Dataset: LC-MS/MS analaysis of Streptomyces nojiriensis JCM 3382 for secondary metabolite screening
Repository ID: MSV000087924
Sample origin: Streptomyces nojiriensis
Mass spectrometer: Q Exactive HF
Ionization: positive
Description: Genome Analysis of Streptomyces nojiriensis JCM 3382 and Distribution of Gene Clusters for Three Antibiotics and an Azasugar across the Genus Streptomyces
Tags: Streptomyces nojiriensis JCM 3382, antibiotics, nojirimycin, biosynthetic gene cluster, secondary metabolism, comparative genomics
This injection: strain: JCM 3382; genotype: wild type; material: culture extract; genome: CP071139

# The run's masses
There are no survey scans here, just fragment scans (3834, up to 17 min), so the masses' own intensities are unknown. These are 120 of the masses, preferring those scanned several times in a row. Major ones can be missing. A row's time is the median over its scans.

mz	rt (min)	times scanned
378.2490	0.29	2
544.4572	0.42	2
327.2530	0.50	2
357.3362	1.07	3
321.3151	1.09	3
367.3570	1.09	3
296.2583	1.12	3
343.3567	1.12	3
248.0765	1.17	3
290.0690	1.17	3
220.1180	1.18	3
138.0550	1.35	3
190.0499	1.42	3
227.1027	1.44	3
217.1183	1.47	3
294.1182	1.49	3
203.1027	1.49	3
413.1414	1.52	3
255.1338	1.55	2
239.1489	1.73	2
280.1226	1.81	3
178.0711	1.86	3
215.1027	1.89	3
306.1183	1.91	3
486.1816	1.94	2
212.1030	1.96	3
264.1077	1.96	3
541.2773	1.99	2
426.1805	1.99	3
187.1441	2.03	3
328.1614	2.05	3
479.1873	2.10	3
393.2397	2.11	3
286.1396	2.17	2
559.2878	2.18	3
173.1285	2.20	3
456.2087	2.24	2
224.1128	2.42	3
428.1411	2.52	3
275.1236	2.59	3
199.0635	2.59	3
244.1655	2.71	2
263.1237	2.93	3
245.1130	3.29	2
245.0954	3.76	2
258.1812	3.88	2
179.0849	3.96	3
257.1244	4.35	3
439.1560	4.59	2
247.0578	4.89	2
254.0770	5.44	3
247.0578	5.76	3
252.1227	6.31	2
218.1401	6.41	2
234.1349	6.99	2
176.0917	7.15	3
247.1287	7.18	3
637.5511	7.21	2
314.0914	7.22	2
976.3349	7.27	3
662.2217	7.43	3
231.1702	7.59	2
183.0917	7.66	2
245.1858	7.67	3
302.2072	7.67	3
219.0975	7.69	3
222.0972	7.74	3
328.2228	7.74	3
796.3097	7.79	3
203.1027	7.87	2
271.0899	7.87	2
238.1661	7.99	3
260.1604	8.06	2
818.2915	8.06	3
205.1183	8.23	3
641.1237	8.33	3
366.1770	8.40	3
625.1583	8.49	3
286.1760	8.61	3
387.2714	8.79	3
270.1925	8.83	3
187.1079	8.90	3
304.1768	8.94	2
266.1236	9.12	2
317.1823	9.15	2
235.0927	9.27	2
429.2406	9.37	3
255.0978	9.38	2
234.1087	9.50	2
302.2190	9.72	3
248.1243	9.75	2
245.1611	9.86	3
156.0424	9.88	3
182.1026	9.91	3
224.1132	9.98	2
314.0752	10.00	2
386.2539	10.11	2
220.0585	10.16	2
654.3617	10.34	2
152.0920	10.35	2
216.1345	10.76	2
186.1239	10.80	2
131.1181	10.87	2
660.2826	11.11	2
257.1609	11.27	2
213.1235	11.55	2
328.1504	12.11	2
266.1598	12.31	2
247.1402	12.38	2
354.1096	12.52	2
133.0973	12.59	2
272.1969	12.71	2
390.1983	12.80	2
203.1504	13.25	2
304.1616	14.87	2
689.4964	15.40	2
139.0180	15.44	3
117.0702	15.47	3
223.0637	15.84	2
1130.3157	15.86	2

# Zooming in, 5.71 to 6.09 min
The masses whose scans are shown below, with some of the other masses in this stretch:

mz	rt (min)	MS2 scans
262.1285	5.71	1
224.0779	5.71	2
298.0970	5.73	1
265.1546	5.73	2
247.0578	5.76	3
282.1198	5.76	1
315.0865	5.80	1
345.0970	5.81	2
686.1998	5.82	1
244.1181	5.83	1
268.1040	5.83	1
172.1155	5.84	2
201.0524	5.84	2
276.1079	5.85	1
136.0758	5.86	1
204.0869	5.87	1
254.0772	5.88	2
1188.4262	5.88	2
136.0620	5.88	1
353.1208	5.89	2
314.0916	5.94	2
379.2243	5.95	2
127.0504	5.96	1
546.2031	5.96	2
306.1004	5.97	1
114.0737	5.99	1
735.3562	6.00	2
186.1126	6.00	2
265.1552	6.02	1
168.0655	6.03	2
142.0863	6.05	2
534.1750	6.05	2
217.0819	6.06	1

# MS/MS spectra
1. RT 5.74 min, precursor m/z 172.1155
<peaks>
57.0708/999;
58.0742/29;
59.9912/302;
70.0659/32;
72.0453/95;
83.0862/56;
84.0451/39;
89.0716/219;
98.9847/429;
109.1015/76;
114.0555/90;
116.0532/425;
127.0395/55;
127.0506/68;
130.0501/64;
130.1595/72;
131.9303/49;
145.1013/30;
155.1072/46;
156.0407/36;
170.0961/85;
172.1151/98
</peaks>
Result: Tentative composition C9H18NS+. This spectrum alone may not be enough to confirm it.
Peak formulas, by exact mass:
  57.0708 C4H9+
  59.9912 CH2NS+
  83.0862 C6H11+
  109.1015 C8H13+
  116.0532 C5H10NS+
  172.1151 C9H18NS+ precursor
Ranked candidates for C9H17NS [M+H]+:
  CC(C)CCCCCN=C=S (in silico) (11%)
  1-isothiocyanato-2,4,4-trimethylpentane, CC(CN=C=S)CC(C)(C)C (7%)
  2-isothiocyanato-2,4,4-trimethylpentane, CC(C)(C)CC(C)(C)N=C=S (5%)
  other (77%)

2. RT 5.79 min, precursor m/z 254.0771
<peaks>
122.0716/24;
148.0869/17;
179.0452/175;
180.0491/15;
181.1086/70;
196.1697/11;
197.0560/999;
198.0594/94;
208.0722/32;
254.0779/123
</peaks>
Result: C10H12N3O5+; most likely C10H11N3O5 as [M+H]+. No structure assigned. Class: Carboxylic acids and derivatives.
Peak formulas, by exact mass:
  179.0452 C8H7N2O3+
  197.0560 C8H9N2O4+
  254.0779 C10H12N3O5+ precursor
Ranked candidates for C10H11N3O5 [M+H]+:
  O=C(O)CNC(=O)c1c(O)nc2n(c1=O)CCC2 (in silico) (15%)
  O=C(O)CNC(=O)c1c(O)c2c([nH]c1=O)CNC2 (3%)
  other (82%)

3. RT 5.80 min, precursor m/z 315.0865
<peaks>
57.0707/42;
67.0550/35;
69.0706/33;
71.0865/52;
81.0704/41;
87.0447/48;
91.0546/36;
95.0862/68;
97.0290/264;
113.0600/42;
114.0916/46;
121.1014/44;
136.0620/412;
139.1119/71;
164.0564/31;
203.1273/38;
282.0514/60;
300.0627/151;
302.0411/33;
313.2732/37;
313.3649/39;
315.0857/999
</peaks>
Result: Tentative composition C17H15O6+. A better scan would help confirm this.

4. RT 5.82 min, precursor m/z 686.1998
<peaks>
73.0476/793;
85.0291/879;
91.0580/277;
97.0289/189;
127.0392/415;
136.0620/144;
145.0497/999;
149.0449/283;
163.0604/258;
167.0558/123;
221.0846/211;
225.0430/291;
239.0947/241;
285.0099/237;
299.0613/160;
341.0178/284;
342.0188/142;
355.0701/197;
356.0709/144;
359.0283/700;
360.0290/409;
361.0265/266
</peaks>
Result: Low-mass fragments fit 163.0604 C6H11O5+, 149.0449 C5H9O5+, 145.0497 C6H9O4+, 136.0620 C5H6N5+, 127.0392 C6H7O3+, 97.0289 C5H5O2+, 85.0291 C4H5O2+. Commonly read as 163.0604 (hexose oxonium), though other structures fit.

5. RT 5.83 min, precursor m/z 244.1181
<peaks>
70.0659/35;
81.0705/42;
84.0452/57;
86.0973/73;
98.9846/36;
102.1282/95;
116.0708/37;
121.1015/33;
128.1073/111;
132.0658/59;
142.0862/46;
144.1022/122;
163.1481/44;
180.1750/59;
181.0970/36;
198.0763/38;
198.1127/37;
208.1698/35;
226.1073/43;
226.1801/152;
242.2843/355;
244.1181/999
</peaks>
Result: C11H18NO5+; most likely C11H17NO5 as [M+H]+. No structure assigned.

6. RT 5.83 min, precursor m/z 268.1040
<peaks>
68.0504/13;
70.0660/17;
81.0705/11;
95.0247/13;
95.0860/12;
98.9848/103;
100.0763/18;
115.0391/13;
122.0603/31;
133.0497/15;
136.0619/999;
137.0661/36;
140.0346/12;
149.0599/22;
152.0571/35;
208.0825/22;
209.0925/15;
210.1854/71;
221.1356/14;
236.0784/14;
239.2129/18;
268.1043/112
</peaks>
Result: Tentatively Adenosine, Nc1ncnc2c1ncn2C1OC(CO)C(O)C1O or a related isomer (C10H13N5O4, [M+H]+).
Peak formulas, by exact mass:
  136.0619 C5H6N5+
  268.1043 C10H14N5O4+ precursor
Ranked candidates for C10H13N5O4 [M+H]+:
  Adenosine, Nc1ncnc2c1ncn2C1OC(CO)C(O)C1O (29%)
  other (71%)

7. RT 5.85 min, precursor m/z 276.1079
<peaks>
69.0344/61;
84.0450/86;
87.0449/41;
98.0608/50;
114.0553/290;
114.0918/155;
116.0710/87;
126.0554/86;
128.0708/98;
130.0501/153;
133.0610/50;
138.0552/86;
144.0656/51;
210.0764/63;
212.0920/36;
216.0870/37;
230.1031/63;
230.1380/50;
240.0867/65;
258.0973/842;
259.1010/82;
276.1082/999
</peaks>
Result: C11H18NO7+; most likely C11H17NO7 as [M+H]+. No structure assigned.
Peak formulas, by exact mass:
  69.0344 C4H5O+
  84.0450 C4H6NO+
  87.0449 C4H7O2+
  98.0608 C5H8NO+
  114.0553 C5H8NO2+
  114.0918 C6H12NO+
  116.0710 C5H10NO2+
  126.0554 C6H8NO2+
  128.0708 C6H10NO2+
  130.0501 C5H8NO3+
  138.0552 C7H8NO2+
  144.0656 C6H10NO3+
  210.0764 C10H12NO4+
  212.0920 C10H14NO4+
  216.0870 C9H14NO5+
  230.1031 C10H16NO5+
  240.0867 C11H14NO5+
  258.0973 C11H16NO6+
  276.1082 C11H18NO7+ precursor

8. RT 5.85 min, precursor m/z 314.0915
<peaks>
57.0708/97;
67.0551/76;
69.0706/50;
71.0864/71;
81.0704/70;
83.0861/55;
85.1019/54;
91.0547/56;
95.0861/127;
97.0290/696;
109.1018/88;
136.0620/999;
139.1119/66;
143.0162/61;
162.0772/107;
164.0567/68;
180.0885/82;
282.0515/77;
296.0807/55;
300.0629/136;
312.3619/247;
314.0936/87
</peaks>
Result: Tentatively 5'-Deoxy-5'-(methylsulfinyl)adenosine, C[S+]([O-])CC1OC(n2cnc3c(N)ncnc32)C(O)C1O or a related isomer (C11H15N5O4S, [M+H]+).
Peak formulas, by exact mass:
  57.0708 C4H9+
  67.0551 C5H7+
  69.0706 C5H9+
  71.0864 C5H11+
  81.0704 C6H9+
  83.0861 C6H11+
  85.1019 C6H13+
  91.0547 C7H7+
  95.0861 C7H11+
  97.0290 C5H5O2+
  109.1018 C8H13+
  136.0620 C5H6N5+
  143.0162 C6H7O2S+
  164.0567 C6H6N5O+
  180.0885 C7H10N5O+
  314.0936 C11H16N5O4S+ precursor
Ranked candidates for C11H15N5O4S [M+H]+:
  5'-Deoxy-5'-(methylsulfinyl)adenosine, C[S+]([O-])CC1OC(n2cnc3c(N)ncnc32)C(O)C1O (14%)
  Nc1ncnc2c1ncn2C1OC(COCS)C(O)C1O (3%)
  other (83%)

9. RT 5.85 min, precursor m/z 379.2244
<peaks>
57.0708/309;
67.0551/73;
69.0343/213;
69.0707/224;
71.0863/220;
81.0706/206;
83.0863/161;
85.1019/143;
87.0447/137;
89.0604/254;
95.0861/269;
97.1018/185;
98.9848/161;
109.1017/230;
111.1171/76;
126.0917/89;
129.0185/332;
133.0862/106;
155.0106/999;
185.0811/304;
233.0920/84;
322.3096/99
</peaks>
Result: Low-mass fragments fit 133.0862 C6H13O3+, 129.0185 C5H5O4+, 126.0917 C7H12NO+, 111.1171 C8H15+, 109.1017 C8H13+, 97.1018 C7H13+, 95.0861 C7H11+, 87.0447 C4H7O2+, 85.1019 C6H13+.

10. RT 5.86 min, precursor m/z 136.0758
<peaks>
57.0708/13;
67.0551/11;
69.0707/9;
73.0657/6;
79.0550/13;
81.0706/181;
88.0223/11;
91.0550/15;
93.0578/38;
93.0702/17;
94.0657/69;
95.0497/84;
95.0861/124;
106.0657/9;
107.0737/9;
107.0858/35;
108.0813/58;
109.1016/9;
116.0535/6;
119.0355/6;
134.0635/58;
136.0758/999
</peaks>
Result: Ion formula C8H10NO+; adduct and structure open.
Peak formulas, by exact mass:
  67.0551 C5H7+
  69.0707 C5H9+
  79.0550 C6H7+
  81.0706 C6H9+
  91.0550 C7H7+
  93.0578 C6H7N+•
  93.0702 C7H9+
  94.0657 C6H8N+
  95.0497 C6H7O+
  106.0657 C7H8N+
  108.0813 C7H10N+
  136.0758 C8H10NO+ precursor

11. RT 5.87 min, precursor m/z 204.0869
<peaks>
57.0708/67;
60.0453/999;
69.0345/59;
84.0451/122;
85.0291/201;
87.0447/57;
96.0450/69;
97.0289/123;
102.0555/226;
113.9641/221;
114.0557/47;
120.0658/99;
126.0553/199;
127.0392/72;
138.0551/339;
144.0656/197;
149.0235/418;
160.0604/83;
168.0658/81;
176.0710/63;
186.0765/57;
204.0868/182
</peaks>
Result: Ion formula C8H14NO5+; adduct and structure open.
Peak formulas, by exact mass:
  57.0708 C4H9+
  60.0453 C2H6NO+
  69.0345 C4H5O+
  84.0451 C4H6NO+
  85.0291 C4H5O2+
  87.0447 C4H7O2+
  96.0450 C5H6NO+
  97.0289 C5H5O2+
  102.0555 C4H8NO2+
  114.0557 C5H8NO2+
  120.0658 C4H10NO3+
  126.0553 C6H8NO2+
  127.0392 C6H7O3+
  138.0551 C7H8NO2+
  144.0656 C6H10NO3+
  160.0604 C6H10NO4+
  168.0658 C8H10NO3+
  186.0765 C8H12NO4+
  204.0868 C8H14NO5+ precursor

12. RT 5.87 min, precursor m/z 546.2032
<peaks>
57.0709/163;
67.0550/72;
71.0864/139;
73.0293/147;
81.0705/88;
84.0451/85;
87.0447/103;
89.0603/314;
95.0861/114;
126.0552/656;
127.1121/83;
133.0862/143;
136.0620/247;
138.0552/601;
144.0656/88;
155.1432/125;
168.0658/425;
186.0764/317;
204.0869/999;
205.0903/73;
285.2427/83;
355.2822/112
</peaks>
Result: Tentatively CC(=O)NC1C(OC2OC(CO)C(OC3OC(CO)C(O)C(O)C3O)C(O)C2O)OC(CO)C(O)C1O or a related isomer (C20H35NO16, [M+H]+). Class: Organooxygen compounds.
Peak formulas, by exact mass:
  57.0709 C4H9+
  67.0550 C5H7+
  71.0864 C5H11+
  73.0293 C3H5O2+
  81.0705 C6H9+
  84.0451 C4H6NO+
  87.0447 C4H7O2+
  89.0603 C4H9O2+
  95.0861 C7H11+
  126.0552 C6H8NO2+
  127.1121 C8H15O+
  133.0862 C6H13O3+
  138.0552 C7H8NO2+
  144.0656 C6H10NO3+
  155.1432 C10H19O+
  168.0658 C8H10NO3+
  186.0764 C8H12NO4+
  204.0869 C8H14NO5+

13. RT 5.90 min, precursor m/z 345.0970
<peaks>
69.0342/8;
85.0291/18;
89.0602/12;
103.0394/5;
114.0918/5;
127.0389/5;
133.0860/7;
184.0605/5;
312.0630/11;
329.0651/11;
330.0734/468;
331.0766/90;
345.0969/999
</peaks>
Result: Likely Eupatilin, COc1ccc(-c2cc(=O)c3c(O)c(OC)c(O)cc3o2)cc1OC or a close isomer (C18H16O7, [M+H]+). Class: Flavonoids.
Peak formulas, by exact mass:
  330.0734 C17H14O7+•
  345.0969 C18H17O7+ precursor
Ranked candidates for C18H16O7 [M+H]+:
  Eupatilin, COc1ccc(-c2cc(=O)c3c(O)c(OC)c(O)cc3o2)cc1OC (25%)
  Cirsilineol, COc1cc(-c2cc(=O)c3c(O)c(OC)c(OC)cc3o2)ccc1O (4%)
  other (71%)

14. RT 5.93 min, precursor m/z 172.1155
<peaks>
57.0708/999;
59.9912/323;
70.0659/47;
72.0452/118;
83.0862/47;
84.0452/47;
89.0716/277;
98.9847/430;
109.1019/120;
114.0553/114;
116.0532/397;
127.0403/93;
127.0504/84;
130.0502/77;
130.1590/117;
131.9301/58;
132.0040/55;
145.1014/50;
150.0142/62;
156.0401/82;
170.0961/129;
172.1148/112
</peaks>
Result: C9H18NS+; most likely C9H17NS as [M+H]+. No structure assigned.
Peak formulas, by exact mass:
  57.0708 C4H9+
  59.9912 CH2NS+
  70.0659 C4H8N+
  83.0862 C6H11+
  109.1019 C8H13+
  116.0532 C5H10NS+
  172.1148 C9H18NS+ precursor
Ranked candidates for C9H17NS [M+H]+:
  CC(C)CCCCCN=C=S (in silico) (15%)
  1-isothiocyanato-2,4,4-trimethylpentane, CC(CN=C=S)CC(C)(C)C (9%)
  2-isothiocyanato-2,4,4-trimethylpentane, CC(C)(C)CC(C)(C)N=C=S (7%)
  other (69%)

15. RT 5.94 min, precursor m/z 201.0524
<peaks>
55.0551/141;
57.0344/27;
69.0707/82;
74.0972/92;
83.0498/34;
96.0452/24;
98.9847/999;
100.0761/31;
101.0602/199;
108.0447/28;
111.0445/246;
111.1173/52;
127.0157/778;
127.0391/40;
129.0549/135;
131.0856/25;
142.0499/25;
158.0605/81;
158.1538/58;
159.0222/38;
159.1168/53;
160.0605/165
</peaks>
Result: C5H14O6P+; most likely C5H13O6P as [M+H]+. No structure assigned. This spectrum alone may not be enough to confirm it.
Peak formulas, by exact mass:
  55.0551 C4H7+
  69.0707 C5H9+
  98.9847 H4O4P+
  101.0602 C5H9O2+
  127.0157 C2H8O4P+
Ranked candidates for C5H13O6P [M+H]+:
  2,3-dihydroxypropyl ethyl hydrogen phosphate, CCOP(=O)(O)OCC(O)CO (28%)
  1,3-dihydroxypropan-2-yl ethyl hydrogen phosphate, CCOP(=O)(O)OC(CO)CO (14%)
  other (58%)

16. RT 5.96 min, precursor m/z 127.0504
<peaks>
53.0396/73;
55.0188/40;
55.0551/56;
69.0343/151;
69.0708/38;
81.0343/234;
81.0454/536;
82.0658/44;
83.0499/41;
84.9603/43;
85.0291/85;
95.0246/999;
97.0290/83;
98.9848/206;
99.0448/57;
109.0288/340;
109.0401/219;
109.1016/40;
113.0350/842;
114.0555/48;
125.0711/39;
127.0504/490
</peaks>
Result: C5H7N2O2+; most likely C5H6N2O2 as [M+H]+. No structure assigned.
Peak formulas, by exact mass:
  53.0396 C4H5+
  55.0551 C4H7+
  69.0343 C4H5O+
  81.0454 C4H5N2+
  85.0291 C4H5O2+
  95.0246 C4H3N2O+
  109.0401 C5H5N2O+
  113.0350 C4H5N2O2+
  127.0504 C5H7N2O2+ precursor

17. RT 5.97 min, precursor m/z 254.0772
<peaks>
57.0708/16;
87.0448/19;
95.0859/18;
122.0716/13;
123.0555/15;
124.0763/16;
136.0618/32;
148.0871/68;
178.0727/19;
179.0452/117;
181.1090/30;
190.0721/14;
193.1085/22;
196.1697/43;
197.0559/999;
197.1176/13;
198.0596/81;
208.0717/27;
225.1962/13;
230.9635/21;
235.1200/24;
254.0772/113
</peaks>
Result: C10H12N3O5+; most likely C10H11N3O5 as [M+H]+. No structure assigned. Class: Carboxylic acids and derivatives.
Peak formulas, by exact mass:
  148.0871 C8H10N3+
  179.0452 C8H7N2O3+
  197.0559 C8H9N2O4+
  254.0772 C10H12N3O5+ precursor
Ranked candidates for C10H11N3O5 [M+H]+:
  O=C(O)CNC(=O)c1c(O)nc2n(c1=O)CCC2 (in silico) (15%)
  O=C(O)CNC(=O)c1c(O)c2c([nH]c1=O)CNC2 (3%)
  other (82%)

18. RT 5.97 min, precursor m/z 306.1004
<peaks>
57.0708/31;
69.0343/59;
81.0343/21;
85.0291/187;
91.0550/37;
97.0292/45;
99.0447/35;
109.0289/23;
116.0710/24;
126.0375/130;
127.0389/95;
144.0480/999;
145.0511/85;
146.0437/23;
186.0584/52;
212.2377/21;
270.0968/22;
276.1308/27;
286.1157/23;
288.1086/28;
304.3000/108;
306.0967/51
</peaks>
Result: C12H20NO6S+; most likely C12H19NO6S as [M+H]+. No structure assigned.
Peak formulas, by exact mass:
  69.0343 C4H5O+
  85.0291 C4H5O2+
  97.0292 C5H5O2+
  126.0375 C6H8NS+
  127.0389 C6H7O3+
  144.0480 C6H10NOS+
  186.0584 C8H12NO2S+
Ranked candidates for C12H19NO6S [M+H]+:
  Cc1ncsc1CCOC1OC(CO)C(O)C(O)C1O (in silico) (21%)
  Cc1csc(CCOC2OC(CO)C(O)C(O)C2O)n1 (3%)
  other (76%)

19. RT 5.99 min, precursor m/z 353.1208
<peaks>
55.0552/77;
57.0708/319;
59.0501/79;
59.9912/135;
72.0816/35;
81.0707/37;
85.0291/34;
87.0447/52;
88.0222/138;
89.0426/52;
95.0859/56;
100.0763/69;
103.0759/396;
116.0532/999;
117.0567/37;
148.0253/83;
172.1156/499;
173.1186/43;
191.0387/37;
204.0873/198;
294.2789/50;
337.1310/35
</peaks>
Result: Low-mass fragments fit 103.0759 C5H11O2+, 100.0763 C5H10NO+, 95.0859 C7H11+, 87.0447 C4H7O2+.

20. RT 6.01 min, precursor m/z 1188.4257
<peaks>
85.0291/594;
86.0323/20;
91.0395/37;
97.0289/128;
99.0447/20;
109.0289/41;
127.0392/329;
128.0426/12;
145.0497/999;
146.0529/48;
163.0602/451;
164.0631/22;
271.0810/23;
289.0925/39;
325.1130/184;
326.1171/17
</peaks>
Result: Low-mass fragments fit 163.0602 C6H11O5+, 145.0497 C6H9O4+, 127.0392 C6H7O3+, 97.0289 C5H5O2+, 85.0291 C4H5O2+. Commonly read as 163.0602 (hexose oxonium), though other structures fit.

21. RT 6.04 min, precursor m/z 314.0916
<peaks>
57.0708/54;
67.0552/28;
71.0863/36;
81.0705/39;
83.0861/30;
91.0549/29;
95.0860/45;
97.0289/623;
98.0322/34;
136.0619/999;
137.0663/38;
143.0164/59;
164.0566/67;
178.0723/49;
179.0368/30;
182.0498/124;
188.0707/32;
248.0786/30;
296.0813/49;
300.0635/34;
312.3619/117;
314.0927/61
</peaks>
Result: C11H16N5O4S+; most likely C11H15N5O4S as [M+H]+. No structure assigned. Class: 5'-deoxyribonucleosides.
Peak formulas, by exact mass:
  57.0708 C4H9+
  95.0860 C7H11+
  97.0289 C5H5O2+
  136.0619 C5H6N5+
  143.0164 C6H7O2S+
  164.0566 C6H6N5O+
  178.0723 C7H8N5O+
  182.0498 C6H8N5S+
  296.0813 C11H14N5O3S+
  314.0927 C11H16N5O4S+ precursor

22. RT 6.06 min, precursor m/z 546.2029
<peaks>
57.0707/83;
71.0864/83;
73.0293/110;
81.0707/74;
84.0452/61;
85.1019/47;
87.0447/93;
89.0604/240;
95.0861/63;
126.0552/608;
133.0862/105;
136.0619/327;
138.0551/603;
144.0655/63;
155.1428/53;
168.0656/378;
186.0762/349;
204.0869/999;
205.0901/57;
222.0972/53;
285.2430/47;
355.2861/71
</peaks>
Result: Tentatively CC(=O)NC1C(OC2OC(CO)C(OC3OC(CO)C(O)C(O)C3O)C(O)C2O)OC(CO)C(O)C1O or a related isomer (C20H35NO16, [M+H]+). Class: Organooxygen compounds.
Peak formulas, by exact mass:
  57.0707 C4H9+
  71.0864 C5H11+
  73.0293 C3H5O2+
  81.0707 C6H9+
  84.0452 C4H6NO+
  85.1019 C6H13+
  87.0447 C4H7O2+
  89.0604 C4H9O2+
  95.0861 C7H11+
  126.0552 C6H8NO2+
  133.0862 C6H13O3+
  138.0551 C7H8NO2+
  144.0655 C6H10NO3+
  155.1428 C10H19O+
  168.0656 C8H10NO3+
  186.0762 C8H12NO4+
  204.0869 C8H14NO5+
  222.0972 C8H16NO6+

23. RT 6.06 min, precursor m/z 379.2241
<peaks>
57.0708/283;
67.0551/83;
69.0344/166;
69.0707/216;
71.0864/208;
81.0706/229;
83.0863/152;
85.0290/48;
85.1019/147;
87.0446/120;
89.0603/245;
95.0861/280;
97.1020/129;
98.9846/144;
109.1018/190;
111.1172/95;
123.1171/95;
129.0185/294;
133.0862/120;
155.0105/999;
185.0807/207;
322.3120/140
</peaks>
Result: Low-mass fragments fit 133.0862 C6H13O3+, 129.0185 C5H5O4+, 123.1171 C9H15+, 111.1172 C8H15+, 109.1018 C8H13+, 95.0861 C7H11+, 89.0603 C4H9O2+, 87.0446 C4H7O2+. Commonly read as 89.0603 (polyethylene glycol unit), though other structures fit. Formula candidates: C18H36O6P+, score 0.18.

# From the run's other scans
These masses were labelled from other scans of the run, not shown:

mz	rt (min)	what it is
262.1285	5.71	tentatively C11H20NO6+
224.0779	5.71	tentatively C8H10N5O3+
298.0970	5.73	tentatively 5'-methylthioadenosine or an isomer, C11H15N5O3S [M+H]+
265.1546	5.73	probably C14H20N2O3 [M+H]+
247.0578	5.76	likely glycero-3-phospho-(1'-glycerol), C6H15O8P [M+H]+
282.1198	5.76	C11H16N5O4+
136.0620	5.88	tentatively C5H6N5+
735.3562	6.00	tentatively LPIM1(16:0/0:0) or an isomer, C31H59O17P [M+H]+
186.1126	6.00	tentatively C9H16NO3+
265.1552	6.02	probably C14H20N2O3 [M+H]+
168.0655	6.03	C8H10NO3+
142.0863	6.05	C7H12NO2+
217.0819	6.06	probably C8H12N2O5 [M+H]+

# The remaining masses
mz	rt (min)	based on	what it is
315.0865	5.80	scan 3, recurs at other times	tentatively C17H15O6+ (perhaps background, or a peak's tail)
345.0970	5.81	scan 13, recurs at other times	likely Eupatilin or an isomer, C18H16O7 [M+H]+ (perhaps background, or a peak's tail)
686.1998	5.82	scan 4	no label
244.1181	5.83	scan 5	probably C11H17NO5 [M+H]+
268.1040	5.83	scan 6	tentatively Adenosine or an isomer, C10H13N5O4 [M+H]+
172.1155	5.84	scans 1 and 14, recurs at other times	probably C9H17NS [M+H]+ (perhaps background, or a peak's tail)
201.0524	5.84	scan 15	probably C5H13O6P [M+H]+
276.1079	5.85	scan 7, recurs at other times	probably C11H17NO7 [M+H]+ (perhaps background, or a peak's tail)
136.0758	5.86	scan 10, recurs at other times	C8H10NO+ (perhaps background, or a peak's tail)
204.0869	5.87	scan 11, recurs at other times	C8H14NO5+ (perhaps background, or a peak's tail)
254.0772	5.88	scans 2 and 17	probably C10H11N3O5 [M+H]+
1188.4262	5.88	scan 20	no label
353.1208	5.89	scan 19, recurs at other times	no label (perhaps background, or a peak's tail)
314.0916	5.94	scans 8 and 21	tentatively 5'-Deoxy-5'-(methylsulfinyl)adenosine or an isomer, C11H15N5O4S [M+H]+
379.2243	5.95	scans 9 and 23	no label
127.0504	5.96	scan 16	probably C5H6N2O2 [M+H]+
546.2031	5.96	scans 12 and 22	tentatively CC(=O)NC1C(OC2OC(CO)C(OC3OC(CO)C(O)C(O)C3O)C(O)C2O)OC(CO)C(O)C1O or an isomer, C20H35NO16 [M+H]+
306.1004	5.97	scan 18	probably C12H19NO6S [M+H]+
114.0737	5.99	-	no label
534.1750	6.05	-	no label